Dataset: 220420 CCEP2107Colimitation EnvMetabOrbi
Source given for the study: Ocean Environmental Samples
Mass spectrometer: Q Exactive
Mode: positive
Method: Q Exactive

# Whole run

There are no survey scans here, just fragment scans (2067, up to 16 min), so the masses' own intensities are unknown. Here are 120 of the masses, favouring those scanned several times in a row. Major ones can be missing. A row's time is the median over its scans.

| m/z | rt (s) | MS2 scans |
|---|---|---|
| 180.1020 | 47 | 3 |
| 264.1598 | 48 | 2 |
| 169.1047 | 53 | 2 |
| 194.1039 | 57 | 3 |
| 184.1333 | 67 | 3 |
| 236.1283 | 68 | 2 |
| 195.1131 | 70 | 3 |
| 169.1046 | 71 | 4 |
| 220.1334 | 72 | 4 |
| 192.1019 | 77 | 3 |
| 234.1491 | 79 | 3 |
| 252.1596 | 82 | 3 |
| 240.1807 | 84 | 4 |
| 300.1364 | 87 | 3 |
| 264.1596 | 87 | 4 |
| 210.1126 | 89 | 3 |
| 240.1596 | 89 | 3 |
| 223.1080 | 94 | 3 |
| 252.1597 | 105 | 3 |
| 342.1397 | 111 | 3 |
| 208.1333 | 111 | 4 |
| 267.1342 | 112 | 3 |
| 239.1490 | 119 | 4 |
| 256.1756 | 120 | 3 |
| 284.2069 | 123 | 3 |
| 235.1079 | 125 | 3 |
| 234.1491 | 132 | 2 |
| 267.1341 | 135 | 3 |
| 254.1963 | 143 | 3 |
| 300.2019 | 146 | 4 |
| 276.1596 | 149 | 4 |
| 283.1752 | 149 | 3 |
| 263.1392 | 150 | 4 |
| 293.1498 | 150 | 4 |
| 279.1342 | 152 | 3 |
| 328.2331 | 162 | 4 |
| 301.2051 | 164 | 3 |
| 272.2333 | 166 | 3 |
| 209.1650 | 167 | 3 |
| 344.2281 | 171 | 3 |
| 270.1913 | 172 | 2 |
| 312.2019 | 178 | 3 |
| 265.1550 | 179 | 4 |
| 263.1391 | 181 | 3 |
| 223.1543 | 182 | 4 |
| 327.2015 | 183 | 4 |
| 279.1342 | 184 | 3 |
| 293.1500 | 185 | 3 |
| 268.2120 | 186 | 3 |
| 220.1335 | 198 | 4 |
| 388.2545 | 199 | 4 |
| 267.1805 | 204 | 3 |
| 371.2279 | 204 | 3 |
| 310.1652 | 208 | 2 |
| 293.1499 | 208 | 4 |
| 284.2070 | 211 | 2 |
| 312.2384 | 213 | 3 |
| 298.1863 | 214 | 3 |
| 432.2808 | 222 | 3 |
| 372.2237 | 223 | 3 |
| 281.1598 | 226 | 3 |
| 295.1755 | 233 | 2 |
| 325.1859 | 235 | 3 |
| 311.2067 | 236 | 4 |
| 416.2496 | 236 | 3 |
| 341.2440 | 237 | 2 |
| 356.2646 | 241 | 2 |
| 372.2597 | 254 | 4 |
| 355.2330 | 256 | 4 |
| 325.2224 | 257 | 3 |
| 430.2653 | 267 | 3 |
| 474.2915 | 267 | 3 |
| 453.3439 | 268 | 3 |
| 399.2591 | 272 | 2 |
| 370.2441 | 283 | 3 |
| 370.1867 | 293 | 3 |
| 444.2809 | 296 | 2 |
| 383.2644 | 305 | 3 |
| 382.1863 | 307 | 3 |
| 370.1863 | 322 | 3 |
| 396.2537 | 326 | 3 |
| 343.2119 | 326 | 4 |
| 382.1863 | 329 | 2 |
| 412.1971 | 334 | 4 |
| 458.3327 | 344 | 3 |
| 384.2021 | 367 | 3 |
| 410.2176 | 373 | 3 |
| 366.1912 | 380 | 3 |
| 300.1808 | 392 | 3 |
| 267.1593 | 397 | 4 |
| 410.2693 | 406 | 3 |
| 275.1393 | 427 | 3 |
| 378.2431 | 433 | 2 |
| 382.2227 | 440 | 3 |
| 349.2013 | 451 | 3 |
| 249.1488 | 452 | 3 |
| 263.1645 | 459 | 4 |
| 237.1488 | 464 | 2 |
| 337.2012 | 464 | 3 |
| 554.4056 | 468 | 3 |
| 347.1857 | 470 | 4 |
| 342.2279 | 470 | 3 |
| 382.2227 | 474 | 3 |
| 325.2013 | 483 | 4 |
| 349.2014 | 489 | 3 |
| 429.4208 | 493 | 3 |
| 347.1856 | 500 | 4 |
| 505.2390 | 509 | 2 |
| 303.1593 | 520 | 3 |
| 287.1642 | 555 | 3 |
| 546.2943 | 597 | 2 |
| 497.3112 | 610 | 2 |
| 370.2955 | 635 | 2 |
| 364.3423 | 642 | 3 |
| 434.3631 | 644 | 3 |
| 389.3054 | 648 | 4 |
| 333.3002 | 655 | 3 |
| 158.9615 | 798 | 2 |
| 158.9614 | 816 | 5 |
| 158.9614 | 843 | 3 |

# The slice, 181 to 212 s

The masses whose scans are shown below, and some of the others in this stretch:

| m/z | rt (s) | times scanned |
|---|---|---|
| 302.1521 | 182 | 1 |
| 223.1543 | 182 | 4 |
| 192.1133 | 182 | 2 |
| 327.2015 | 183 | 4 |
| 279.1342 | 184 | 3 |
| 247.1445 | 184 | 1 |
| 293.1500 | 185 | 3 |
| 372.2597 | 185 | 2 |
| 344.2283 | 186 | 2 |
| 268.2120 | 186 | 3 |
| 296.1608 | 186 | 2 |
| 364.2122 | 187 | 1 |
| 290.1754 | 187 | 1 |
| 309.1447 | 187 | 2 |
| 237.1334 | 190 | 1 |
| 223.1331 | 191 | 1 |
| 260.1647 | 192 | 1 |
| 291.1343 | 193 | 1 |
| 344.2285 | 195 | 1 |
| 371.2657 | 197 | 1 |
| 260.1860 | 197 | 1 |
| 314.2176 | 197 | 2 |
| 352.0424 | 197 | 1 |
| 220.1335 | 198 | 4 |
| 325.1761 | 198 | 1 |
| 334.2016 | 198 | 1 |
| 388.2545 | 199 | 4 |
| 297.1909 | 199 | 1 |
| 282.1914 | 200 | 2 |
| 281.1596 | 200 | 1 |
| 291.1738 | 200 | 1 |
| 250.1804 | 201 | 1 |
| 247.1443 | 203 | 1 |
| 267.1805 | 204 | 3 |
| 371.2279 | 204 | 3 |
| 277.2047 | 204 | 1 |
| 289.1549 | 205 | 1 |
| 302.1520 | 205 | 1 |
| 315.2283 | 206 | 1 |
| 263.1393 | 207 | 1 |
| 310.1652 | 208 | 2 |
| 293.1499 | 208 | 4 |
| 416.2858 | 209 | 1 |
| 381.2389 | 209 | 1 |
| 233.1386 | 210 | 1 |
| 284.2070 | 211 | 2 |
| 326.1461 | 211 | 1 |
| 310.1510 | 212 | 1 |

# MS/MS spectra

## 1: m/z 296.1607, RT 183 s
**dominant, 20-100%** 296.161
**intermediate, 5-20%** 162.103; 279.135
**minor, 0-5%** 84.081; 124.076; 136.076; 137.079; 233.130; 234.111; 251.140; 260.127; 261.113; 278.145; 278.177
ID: Best ion formula, uncertain: C14H22N3O4+. This ion alone may not settle the call.
Peak formulas, by exact mass: 296.161 = C14H22N3O4+ precursor; 279.135 = C14H19N2O4+ (NH3 lost); 233.130 = C13H17N2O2+ (CH5NO2 lost); 162.103 = C9H12N3+; 136.076 = C8H10NO+; 124.076 = C7H10NO+; 84.081 = C5H10N+

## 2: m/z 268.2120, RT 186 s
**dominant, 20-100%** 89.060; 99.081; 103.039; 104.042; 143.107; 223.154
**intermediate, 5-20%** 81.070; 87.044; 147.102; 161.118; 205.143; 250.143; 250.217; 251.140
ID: C12H30NO5+; most likely C12H26O5 as [M+NH4]+. No structure assigned.
Peak formulas, by exact mass: 223.154 = C10H23O5+ (C2H7N lost); 205.143 = C10H21O4+; 147.102 = C7H15O3+; 143.107 = C8H15O2+; 103.039 = C4H7O3+; 99.081 = C6H11O+; 89.060 = C4H9O2+; 87.044 = C4H7O2+; 81.070 = C6H9+

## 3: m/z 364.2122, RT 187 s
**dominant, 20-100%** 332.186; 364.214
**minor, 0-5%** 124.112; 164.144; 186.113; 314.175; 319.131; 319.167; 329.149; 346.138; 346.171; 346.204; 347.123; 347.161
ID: C20H30NO5+; most likely C20H29NO5 as [M+H]+. No structure assigned.
Peak formulas, by exact mass: 364.214 = C20H30NO5+ precursor; 332.186 = C19H26NO4+ (CH4O lost); 314.175 = C19H24NO3+; 186.113 = C9H16NO3+; 164.144 = C11H18N+; 124.112 = C8H14N+

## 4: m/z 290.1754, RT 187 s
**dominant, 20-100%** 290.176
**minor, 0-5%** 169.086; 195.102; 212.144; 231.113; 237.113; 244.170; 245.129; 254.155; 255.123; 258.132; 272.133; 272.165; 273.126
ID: Composition C17H24NO3+; not identified further.
Peak formulas, by exact mass: 290.176 = C17H24NO3+ precursor; 272.165 = C17H22NO2+ (H2O lost); 254.155 = C17H20NO+ (2 H2O lost); 244.170 = C16H22NO+ (CH2O2 lost); 212.144 = C15H18N+ (C2H6O3 lost); 195.102 = C11H15O3+ (C6H9N lost); 169.086 = C9H13O3+

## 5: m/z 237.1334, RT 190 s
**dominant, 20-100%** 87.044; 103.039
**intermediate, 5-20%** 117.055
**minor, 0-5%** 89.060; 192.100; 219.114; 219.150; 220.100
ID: C10H21O6+; most likely C10H20O6 as [M+H]+. No structure assigned. Likely class: Carboxylic acids and derivatives.
Peak formulas, by exact mass: 117.055 = C5H9O3+; 103.039 = C4H7O3+; 87.044 = C4H7O2+

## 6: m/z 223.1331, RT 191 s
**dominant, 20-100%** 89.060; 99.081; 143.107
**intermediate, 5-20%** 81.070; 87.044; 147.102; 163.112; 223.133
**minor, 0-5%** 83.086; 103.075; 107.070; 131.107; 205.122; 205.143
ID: Composition C13H19O3+; not identified further.
Peak formulas, by exact mass: 223.133 = C13H19O3+ precursor; 163.112 = C11H15O+ (C2H4O2 lost); 147.102 = C7H15O3+ (C6H4 lost); 143.107 = C8H15O2+ (C5H4O lost); 103.075 = C5H11O2+; 99.081 = C6H11O+; 87.044 = C4H7O2+; 83.086 = C6H11+; 81.070 = C6H9+

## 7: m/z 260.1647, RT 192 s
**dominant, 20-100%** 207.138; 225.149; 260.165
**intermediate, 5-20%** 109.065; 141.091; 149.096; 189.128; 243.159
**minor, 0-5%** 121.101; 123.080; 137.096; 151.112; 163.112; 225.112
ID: Composition C16H22NO2+; not identified further.
Peak formulas, by exact mass: 260.165 = C16H22NO2+ precursor; 207.138 = C13H19O2+ (C3H3N lost); 189.128 = C13H17O+ (C3H5NO lost); 163.112 = C11H15O+ (C5H7NO lost); 151.112 = C10H15O+; 149.096 = C10H13O+; 141.091 = C8H13O2+; 137.096 = C9H13O+; 123.080 = C8H11O+; 109.065 = C7H9O+

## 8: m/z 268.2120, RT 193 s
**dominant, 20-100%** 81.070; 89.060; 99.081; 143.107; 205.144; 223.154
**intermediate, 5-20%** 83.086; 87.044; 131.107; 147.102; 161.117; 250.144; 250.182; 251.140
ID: C12H30NO5+; most likely C12H26O5 as [M+NH4]+. No structure assigned.
Peak formulas, by exact mass: 223.154 = C10H23O5+ (C2H7N lost); 205.144 = C10H21O4+; 147.102 = C7H15O3+; 143.107 = C8H15O2+; 131.107 = C7H15O2+; 99.081 = C6H11O+; 89.060 = C4H9O2+; 87.044 = C4H7O2+; 83.086 = C6H11+; 81.070 = C6H9+

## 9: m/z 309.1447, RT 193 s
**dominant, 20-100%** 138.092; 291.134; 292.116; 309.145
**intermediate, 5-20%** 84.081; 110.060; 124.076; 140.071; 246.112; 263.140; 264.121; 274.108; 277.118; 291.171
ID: Composition C15H21N2O5+; not identified further.
Peak formulas, by exact mass: 309.145 = C15H21N2O5+ precursor; 291.134 = C15H19N2O4+ (H2O lost); 277.118 = C14H17N2O4+ (CH4O lost); 274.108 = C15H16NO4+ (H2O + NH3 lost); 263.140 = C14H19N2O3+ (CH2O2 lost); 246.112 = C14H16NO3+ (CH5NO2 lost); 140.071 = C7H10NO2+; 138.092 = C8H12NO+; 124.076 = C7H10NO+; 110.060 = C6H8NO+; 84.081 = C5H10N+

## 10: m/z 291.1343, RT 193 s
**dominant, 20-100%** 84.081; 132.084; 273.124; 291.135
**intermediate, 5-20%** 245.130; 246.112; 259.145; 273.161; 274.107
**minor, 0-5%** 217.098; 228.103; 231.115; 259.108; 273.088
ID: Best ion formula, uncertain: C15H19N2O4+.

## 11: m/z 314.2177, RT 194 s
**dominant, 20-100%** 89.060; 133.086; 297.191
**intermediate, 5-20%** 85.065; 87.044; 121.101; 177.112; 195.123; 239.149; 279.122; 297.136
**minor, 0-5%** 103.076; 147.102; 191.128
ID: C13H32NO7+; most likely C13H28O7 as [M+NH4]+. No structure assigned.
Peak formulas, by exact mass: 297.191 = C13H29O7+ (NH3 lost); 239.149 = C10H23O6+ (C3H9NO lost); 195.123 = C8H19O5+; 147.102 = C7H15O3+; 133.086 = C6H13O3+; 89.060 = C4H9O2+; 87.044 = C4H7O2+; 85.065 = C5H9O+

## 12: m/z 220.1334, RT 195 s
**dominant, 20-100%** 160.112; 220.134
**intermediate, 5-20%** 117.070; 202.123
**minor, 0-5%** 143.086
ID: Composition C13H18NO2+; not identified further.
Candidates for C13H17NO2 [M+H]+, with the chance of each: methyl (2S,5R)-5-benzylpyrrolidine-2-carboxylate, COC(=O)C1CCC(Cc2ccccc2)N1 (0.30); methyl 6-phenylpiperidine-2-carboxylate, COC(=O)C1CCCC(c2ccccc2)N1 (0.03); something else (0.67)
Peak formulas, by exact mass: 220.134 = C13H18NO2+ precursor; 202.123 = C13H16NO+ (H2O lost); 160.112 = C11H14N+ (C2H4O2 lost); 117.070 = C9H9+

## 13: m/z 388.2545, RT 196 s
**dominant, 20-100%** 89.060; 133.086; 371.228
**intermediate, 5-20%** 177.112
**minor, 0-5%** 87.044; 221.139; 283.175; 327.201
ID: C16H34O9, seen as [M+NH4]+; assigned to Octaethylene glycol, OCCOCCOCCOCCOCCOCCOCCOCCO.
Candidates for C16H34O9 [M+NH4]+, with the chance of each: Octaethylene glycol, OCCOCCOCCOCCOCCOCCOCCOCCO (0.91); something else (0.09)
Peak formulas, by exact mass: 371.228 = C16H35O9+ (NH3 lost); 177.112 = C8H17O4+ from *CCOCCOCCOCCO; 133.086 = C6H13O3+ from *CCOCCOCCO; 89.060 = C4H9O2+ from *CCOCCO; 87.044 = C4H7O2+

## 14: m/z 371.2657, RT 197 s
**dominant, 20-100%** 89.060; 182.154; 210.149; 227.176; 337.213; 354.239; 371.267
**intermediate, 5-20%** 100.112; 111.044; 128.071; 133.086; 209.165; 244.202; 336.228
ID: C18H35N4O4+; most likely C18H34N4O4 as [M+H]+. No structure assigned.
Candidates for C18H34N4O4 [M+H]+, with the chance of each: N'-[6-[(6-amino-6-oxohexanoyl)amino]hexyl]hexanediamide, NC(=O)CCCCC(=O)NCCCCCCNC(=O)CCCCC(N)=O (0.49); something else (0.51)
Peak formulas, by exact mass: 371.267 = C18H35N4O4+ precursor; 354.239 = C18H32N3O4+ (NH3 lost); 336.228 = C18H30N3O3+ (H2O + NH3 lost); 244.202 = C12H26N3O2+; 227.176 = C12H23N2O2+; 210.149 = C12H20NO2+; 209.165 = C12H21N2O+; 182.154 = C11H20NO+; 128.071 = C6H10NO2+; 111.044 = C6H7O2+; 100.112 = C6H14N+

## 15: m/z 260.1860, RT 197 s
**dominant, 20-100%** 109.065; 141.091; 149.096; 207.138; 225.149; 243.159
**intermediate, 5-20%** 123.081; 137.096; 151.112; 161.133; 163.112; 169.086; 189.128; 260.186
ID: C13H26NO4+; most likely C13H22O4 as [M+NH4]+. No structure assigned.
Peak formulas, by exact mass: 260.186 = C13H26NO4+ precursor; 243.159 = C13H23O4+ (NH3 lost); 225.149 = C13H21O3+ (H2O + NH3 lost); 207.138 = C13H19O2+ (2 H2O + NH3 lost); 189.128 = C13H17O+; 163.112 = C11H15O+; 161.133 = C12H17+; 151.112 = C10H15O+; 149.096 = C10H13O+; 141.091 = C8H13O2+; 137.096 = C9H13O+; 123.081 = C8H11O+; 109.065 = C7H9O+

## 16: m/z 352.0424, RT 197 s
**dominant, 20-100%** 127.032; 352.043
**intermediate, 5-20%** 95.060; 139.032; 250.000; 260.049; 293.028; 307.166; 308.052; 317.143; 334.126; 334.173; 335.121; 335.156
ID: Losses from the precursor: CO2 to 308.052. Fragments with one fitting formula: 95.060 C5H7N2+.

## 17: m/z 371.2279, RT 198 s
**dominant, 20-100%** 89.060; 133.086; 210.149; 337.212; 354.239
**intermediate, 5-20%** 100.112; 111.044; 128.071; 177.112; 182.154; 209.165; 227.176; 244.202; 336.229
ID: Appears at about the same time as scan 13, and together they fit one molecule, C16H34O9, as [M+NH4]+ there and [M+H]+ here. Likely Octaethylene glycol, OCCOCCOCCOCCOCCOCCOCCOCCO or a close isomer (C16H34O9, [M+H]+).

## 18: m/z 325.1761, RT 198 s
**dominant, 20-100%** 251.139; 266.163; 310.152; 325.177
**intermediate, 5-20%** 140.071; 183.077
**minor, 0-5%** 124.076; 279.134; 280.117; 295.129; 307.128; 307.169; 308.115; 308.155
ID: Best ion formula, uncertain: C16H25N2O5+.
Peak formulas, by exact mass: 325.177 = C16H25N2O5+ precursor; 310.152 = C15H22N2O5+•; 295.129 = C14H19N2O5+ (C2H6 lost); 280.117 = C14H18NO5+ (C2H7N lost); 279.134 = C14H19N2O4+ (C2H6O lost); 266.163 = C14H22N2O3+•; 251.139 = C13H19N2O3+ (C3H6O2 lost); 183.077 = C8H11N2O3+; 140.071 = C7H10NO2+; 124.076 = C7H10NO+

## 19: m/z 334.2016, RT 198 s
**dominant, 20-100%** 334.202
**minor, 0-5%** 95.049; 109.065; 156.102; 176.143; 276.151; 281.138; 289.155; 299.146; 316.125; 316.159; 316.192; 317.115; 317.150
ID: C19H28NO4+; most likely C19H27NO4 as [M+H]+. No structure assigned.

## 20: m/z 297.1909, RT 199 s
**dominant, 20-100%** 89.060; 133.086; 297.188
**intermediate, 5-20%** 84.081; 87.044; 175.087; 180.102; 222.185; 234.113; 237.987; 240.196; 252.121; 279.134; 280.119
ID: Elutes with scan 11, and the two masses fit one molecule, C13H28O7, as [M+NH4]+ there and [M+H]+ here. From this scan alone: Fragments with one fitting formula: 133.086 C6H13O3+, 89.060 C4H9O2+, 87.044 C4H7O2+, 84.081 C5H10N+. Often a marker: 133.086 (polyethylene glycol unit), 89.060 (polyethylene glycol unit); isomers are possible.

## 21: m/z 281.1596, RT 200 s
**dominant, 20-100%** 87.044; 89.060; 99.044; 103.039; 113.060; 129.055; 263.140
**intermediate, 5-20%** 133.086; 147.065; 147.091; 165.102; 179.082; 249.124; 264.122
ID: Fragments with one fitting formula: 165.102 C9H13N2O+, 147.091 C9H11N2+, 147.065 C6H11O4+, 133.086 C6H13O3+, 103.039 C4H7O3+, 89.060 C4H9O2+, 87.044 C4H7O2+. Often a marker: 89.060 (polyethylene glycol unit); isomers are possible.

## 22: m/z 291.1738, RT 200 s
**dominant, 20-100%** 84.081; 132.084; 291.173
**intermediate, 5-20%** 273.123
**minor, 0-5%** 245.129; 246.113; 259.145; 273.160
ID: C13H27N2O3S+; most likely C13H26N2O3S as [M+H]+. No structure assigned. Likely class: Carboxylic acids and derivatives.
Peak formulas, by exact mass: 291.173 = C13H27N2O3S+ precursor; 132.084 = C6H14NS+; 84.081 = C5H10N+

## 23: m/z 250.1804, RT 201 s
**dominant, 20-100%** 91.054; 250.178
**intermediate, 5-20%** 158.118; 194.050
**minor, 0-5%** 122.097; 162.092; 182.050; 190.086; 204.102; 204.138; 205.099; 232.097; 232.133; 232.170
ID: Fragments with one fitting formula: 158.118 C8H16NO2+, 122.097 C8H12N+, 91.054 C7H7+. Often a marker: 91.054 (benzyl or tropylium); isomers are possible.

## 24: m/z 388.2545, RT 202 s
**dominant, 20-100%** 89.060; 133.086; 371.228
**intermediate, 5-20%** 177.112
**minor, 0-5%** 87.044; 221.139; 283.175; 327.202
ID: C16H34O9, seen as [M+NH4]+; assigned to Octaethylene glycol, OCCOCCOCCOCCOCCOCCOCCOCCO.
Candidates for C16H34O9 [M+NH4]+, with the chance of each: Octaethylene glycol, OCCOCCOCCOCCOCCOCCOCCOCCO (0.91); something else (0.09)
Peak formulas, by exact mass: 371.228 = C16H35O9+ (NH3 lost); 177.112 = C8H17O4+ from *CCOCCOCCOCCO; 133.086 = C6H13O3+ from *CCOCCOCCO; 89.060 = C4H9O2+ from *CCOCCO

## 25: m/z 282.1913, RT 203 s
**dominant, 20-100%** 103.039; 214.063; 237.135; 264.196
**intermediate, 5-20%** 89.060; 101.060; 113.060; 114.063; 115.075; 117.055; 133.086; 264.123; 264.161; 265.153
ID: C12H28NO6+; most likely C12H24O6 as [M+NH4]+. No structure assigned.
Peak formulas, by exact mass: 133.086 = C6H13O3+; 117.055 = C5H9O3+; 115.075 = C6H11O2+; 113.060 = C6H9O2+; 103.039 = C4H7O3+; 101.060 = C5H9O2+; 89.060 = C4H9O2+

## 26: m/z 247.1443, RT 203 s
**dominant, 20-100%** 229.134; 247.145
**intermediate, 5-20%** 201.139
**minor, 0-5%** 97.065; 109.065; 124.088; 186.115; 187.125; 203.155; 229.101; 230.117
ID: Composition C14H19N2O2+; not identified further.
Peak formulas, by exact mass: 247.145 = C14H19N2O2+ precursor; 229.134 = C14H17N2O+ (H2O lost); 203.155 = C13H19N2+ (CO2 lost); 201.139 = C13H17N2+ (CH2O2 lost); 97.065 = C6H9O+

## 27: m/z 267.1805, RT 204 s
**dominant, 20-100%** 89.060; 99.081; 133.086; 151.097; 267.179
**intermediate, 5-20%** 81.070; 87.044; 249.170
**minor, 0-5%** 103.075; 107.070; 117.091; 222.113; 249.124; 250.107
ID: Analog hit: Tetraethyleneglycol monobutyl ether | CCCCOCCOCCOCCOCCO | [M+H]+ | delta +15.9949 | +O. Ion C12H27O6+, neutral C12H26O6. The link is tentative.
Peak formulas, by exact mass: 267.179 = C12H27O6+ precursor; 151.097 = C6H15O4+; 133.086 = C6H13O3+; 117.091 = C6H13O2+; 107.070 = C4H11O3+; 103.075 = C5H11O2+; 99.081 = C6H11O+; 89.060 = C4H9O2+; 87.044 = C4H7O2+

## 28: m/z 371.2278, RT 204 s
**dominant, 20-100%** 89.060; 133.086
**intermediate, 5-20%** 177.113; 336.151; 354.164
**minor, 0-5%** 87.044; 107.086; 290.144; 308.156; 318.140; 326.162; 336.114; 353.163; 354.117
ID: Elutes with scan 13, and together they fit one molecule, C16H34O9, as [M+NH4]+ there and [M+H]+ here. Tentatively Octaethylene glycol, OCCOCCOCCOCCOCCOCCOCCOCCO (C16H34O9, [M+H]+).
Candidates for C16H34O9 [M+H]+, with the chance of each: Octaethylene glycol, OCCOCCOCCOCCOCCOCCOCCOCCO (0.62); something else (0.38)
Peak formulas, by exact mass: 177.113 = C8H17O4+; 133.086 = C6H13O3+; 89.060 = C4H9O2+; 87.044 = C4H7O2+

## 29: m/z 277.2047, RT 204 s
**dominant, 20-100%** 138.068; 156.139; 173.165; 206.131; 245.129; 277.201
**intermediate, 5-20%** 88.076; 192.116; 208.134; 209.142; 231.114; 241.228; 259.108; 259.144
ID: Losses from the precursor: HCl to 241.228, C5H8 to 209.142. Fragments with one fitting formula: 173.165 C9H21N2O+, 156.139 C9H18NO+, 88.076 C4H10NO+.

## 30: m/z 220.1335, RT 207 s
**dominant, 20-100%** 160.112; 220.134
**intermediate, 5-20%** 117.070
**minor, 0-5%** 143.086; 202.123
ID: Composition C13H18NO2+; not identified further.
Peak formulas, by exact mass: 220.134 = C13H18NO2+ precursor; 160.112 = C11H14N+ (C2H4O2 lost); 117.070 = C9H9+

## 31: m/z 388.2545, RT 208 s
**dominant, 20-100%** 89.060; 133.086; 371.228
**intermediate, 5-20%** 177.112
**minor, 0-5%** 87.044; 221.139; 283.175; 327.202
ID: C16H34O9, seen as [M+NH4]+; assigned to Octaethylene glycol, OCCOCCOCCOCCOCCOCCOCCOCCO. Likely class: Organooxygen compounds.
Candidates for C16H34O9 [M+NH4]+, with the chance of each: Octaethylene glycol, OCCOCCOCCOCCOCCOCCOCCOCCO (0.91); something else (0.09)
Peak formulas, by exact mass: 371.228 = C16H35O9+ (NH3 lost); 177.112 = C8H17O4+ from *CCOCCOCCOCCO; 133.086 = C6H13O3+ from *CCOCCOCCO; 89.060 = C4H9O2+ from *CCOCCO; 87.044 = C4H7O2+

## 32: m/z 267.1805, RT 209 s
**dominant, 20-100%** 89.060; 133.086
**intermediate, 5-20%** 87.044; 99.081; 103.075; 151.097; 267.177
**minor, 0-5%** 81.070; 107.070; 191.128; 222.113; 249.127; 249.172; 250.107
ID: Composition C12H27O6+; not identified further.
Peak formulas, by exact mass: 151.097 = C6H15O4+; 133.086 = C6H13O3+; 103.075 = C5H11O2+; 99.081 = C6H11O+; 89.060 = C4H9O2+; 87.044 = C4H7O2+

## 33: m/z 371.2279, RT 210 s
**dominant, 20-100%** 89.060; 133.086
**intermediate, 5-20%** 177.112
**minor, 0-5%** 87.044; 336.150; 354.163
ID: This mass peaks at the same time as that of scan 13, and the two masses fit one molecule, C16H34O9, as [M+NH4]+ there and [M+H]+ here. C16H34O9, seen as [M+H]+; assigned to Octaethylene glycol, OCCOCCOCCOCCOCCOCCOCCOCCO.
Candidates for C16H34O9 [M+H]+, with the chance of each: Octaethylene glycol, OCCOCCOCCOCCOCCOCCOCCOCCO (0.92); something else (0.08)
Peak formulas, by exact mass: 177.112 = C8H17O4+ from *CCOCCOCCOCCO; 133.086 = C6H13O3+ from *CCOCCOCCO; 89.060 = C4H9O2+ from *CCOCCO; 87.044 = C4H7O2+

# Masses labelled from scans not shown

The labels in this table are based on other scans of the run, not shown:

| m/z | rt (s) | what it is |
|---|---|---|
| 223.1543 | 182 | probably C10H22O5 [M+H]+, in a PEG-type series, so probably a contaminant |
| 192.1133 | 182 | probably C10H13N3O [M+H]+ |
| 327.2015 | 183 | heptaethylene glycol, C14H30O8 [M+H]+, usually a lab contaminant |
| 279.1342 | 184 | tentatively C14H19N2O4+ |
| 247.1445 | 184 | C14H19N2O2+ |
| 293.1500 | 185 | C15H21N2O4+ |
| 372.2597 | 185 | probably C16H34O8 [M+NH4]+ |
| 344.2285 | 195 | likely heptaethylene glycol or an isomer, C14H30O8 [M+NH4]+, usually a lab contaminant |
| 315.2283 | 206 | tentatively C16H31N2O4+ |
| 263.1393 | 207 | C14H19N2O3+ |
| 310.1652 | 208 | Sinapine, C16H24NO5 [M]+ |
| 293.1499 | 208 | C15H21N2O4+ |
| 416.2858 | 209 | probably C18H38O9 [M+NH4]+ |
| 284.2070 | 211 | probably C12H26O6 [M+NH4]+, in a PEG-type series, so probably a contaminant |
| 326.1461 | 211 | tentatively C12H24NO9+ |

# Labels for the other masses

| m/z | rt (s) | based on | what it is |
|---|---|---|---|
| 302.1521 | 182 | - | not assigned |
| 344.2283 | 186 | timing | probably [M+NH4]+ of the molecule that gives 327.2015 (heptaethylene glycol), usually a lab contaminant |
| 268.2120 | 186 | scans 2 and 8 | probably C12H26O5 [M+NH4]+ |
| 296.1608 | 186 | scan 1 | tentatively C14H22N3O4+ |
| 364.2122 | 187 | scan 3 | probably C20H29NO5 [M+H]+ |
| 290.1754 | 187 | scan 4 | C17H24NO3+ |
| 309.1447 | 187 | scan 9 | C15H21N2O5+ |
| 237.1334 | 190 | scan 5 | probably C10H20O6 [M+H]+ |
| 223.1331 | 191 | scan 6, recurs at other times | C13H19O3+ (perhaps background, or a peak's tail) |
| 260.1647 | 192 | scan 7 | C16H22NO2+ |
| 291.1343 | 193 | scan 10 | tentatively C15H19N2O4+ |
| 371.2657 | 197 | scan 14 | probably C18H34N4O4 [M+H]+ |
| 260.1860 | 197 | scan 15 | probably C13H22O4 [M+NH4]+ |
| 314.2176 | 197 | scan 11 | probably C13H28O7 [M+NH4]+, in a PEG-type series, so probably a contaminant |
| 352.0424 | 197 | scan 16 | not assigned |
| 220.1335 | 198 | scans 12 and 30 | C13H18NO2+ |
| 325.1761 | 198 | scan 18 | tentatively C16H25N2O5+ |
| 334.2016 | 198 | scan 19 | probably C19H27NO4 [M+H]+ |
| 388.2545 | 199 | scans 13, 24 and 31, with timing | probably [M+NH4]+ of the molecule that gives 371.2279 (likely Octaethylene glycol or an isomer), usually a lab contaminant |
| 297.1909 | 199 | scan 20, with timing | probably [M+H]+ of the molecule that gives 314.2176 (C13H28O7), in a PEG-type series, so probably a contaminant |
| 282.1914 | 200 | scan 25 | probably C12H24O6 [M+NH4]+ |
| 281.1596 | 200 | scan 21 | not assigned |
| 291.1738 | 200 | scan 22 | probably C13H26N2O3S [M+H]+ |
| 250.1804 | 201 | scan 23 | not assigned |
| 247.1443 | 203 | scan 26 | C14H19N2O2+ |
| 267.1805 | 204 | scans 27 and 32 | probably C12H26O6 [M+H]+, in a PEG-type series, so probably a contaminant |
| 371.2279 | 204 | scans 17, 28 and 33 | likely Octaethylene glycol or an isomer, C16H34O9 [M+H]+, usually a lab contaminant |
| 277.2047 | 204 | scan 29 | not assigned |
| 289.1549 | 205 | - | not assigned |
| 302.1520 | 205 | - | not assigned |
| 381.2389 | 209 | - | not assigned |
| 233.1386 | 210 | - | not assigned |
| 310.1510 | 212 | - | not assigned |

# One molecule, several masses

- At 183 s, 2 masses probably come from one molecule, heptaethylene glycol (C14H30O8), usually a lab contaminant: 327.2015 [M+H]+ and 344.2283 [M+NH4]+.
- At 197 s, 2 masses probably come from one molecule, C13H28O7, in a PEG-type series, so probably a contaminant: 314.2176 [M+NH4]+ and 297.1909 [M+H]+.
- At 204 s, 2 masses probably come from one molecule, likely Octaethylene glycol or an isomer (C16H34O9), usually a lab contaminant: 371.2279 [M+H]+ and 388.2545 [M+NH4]+.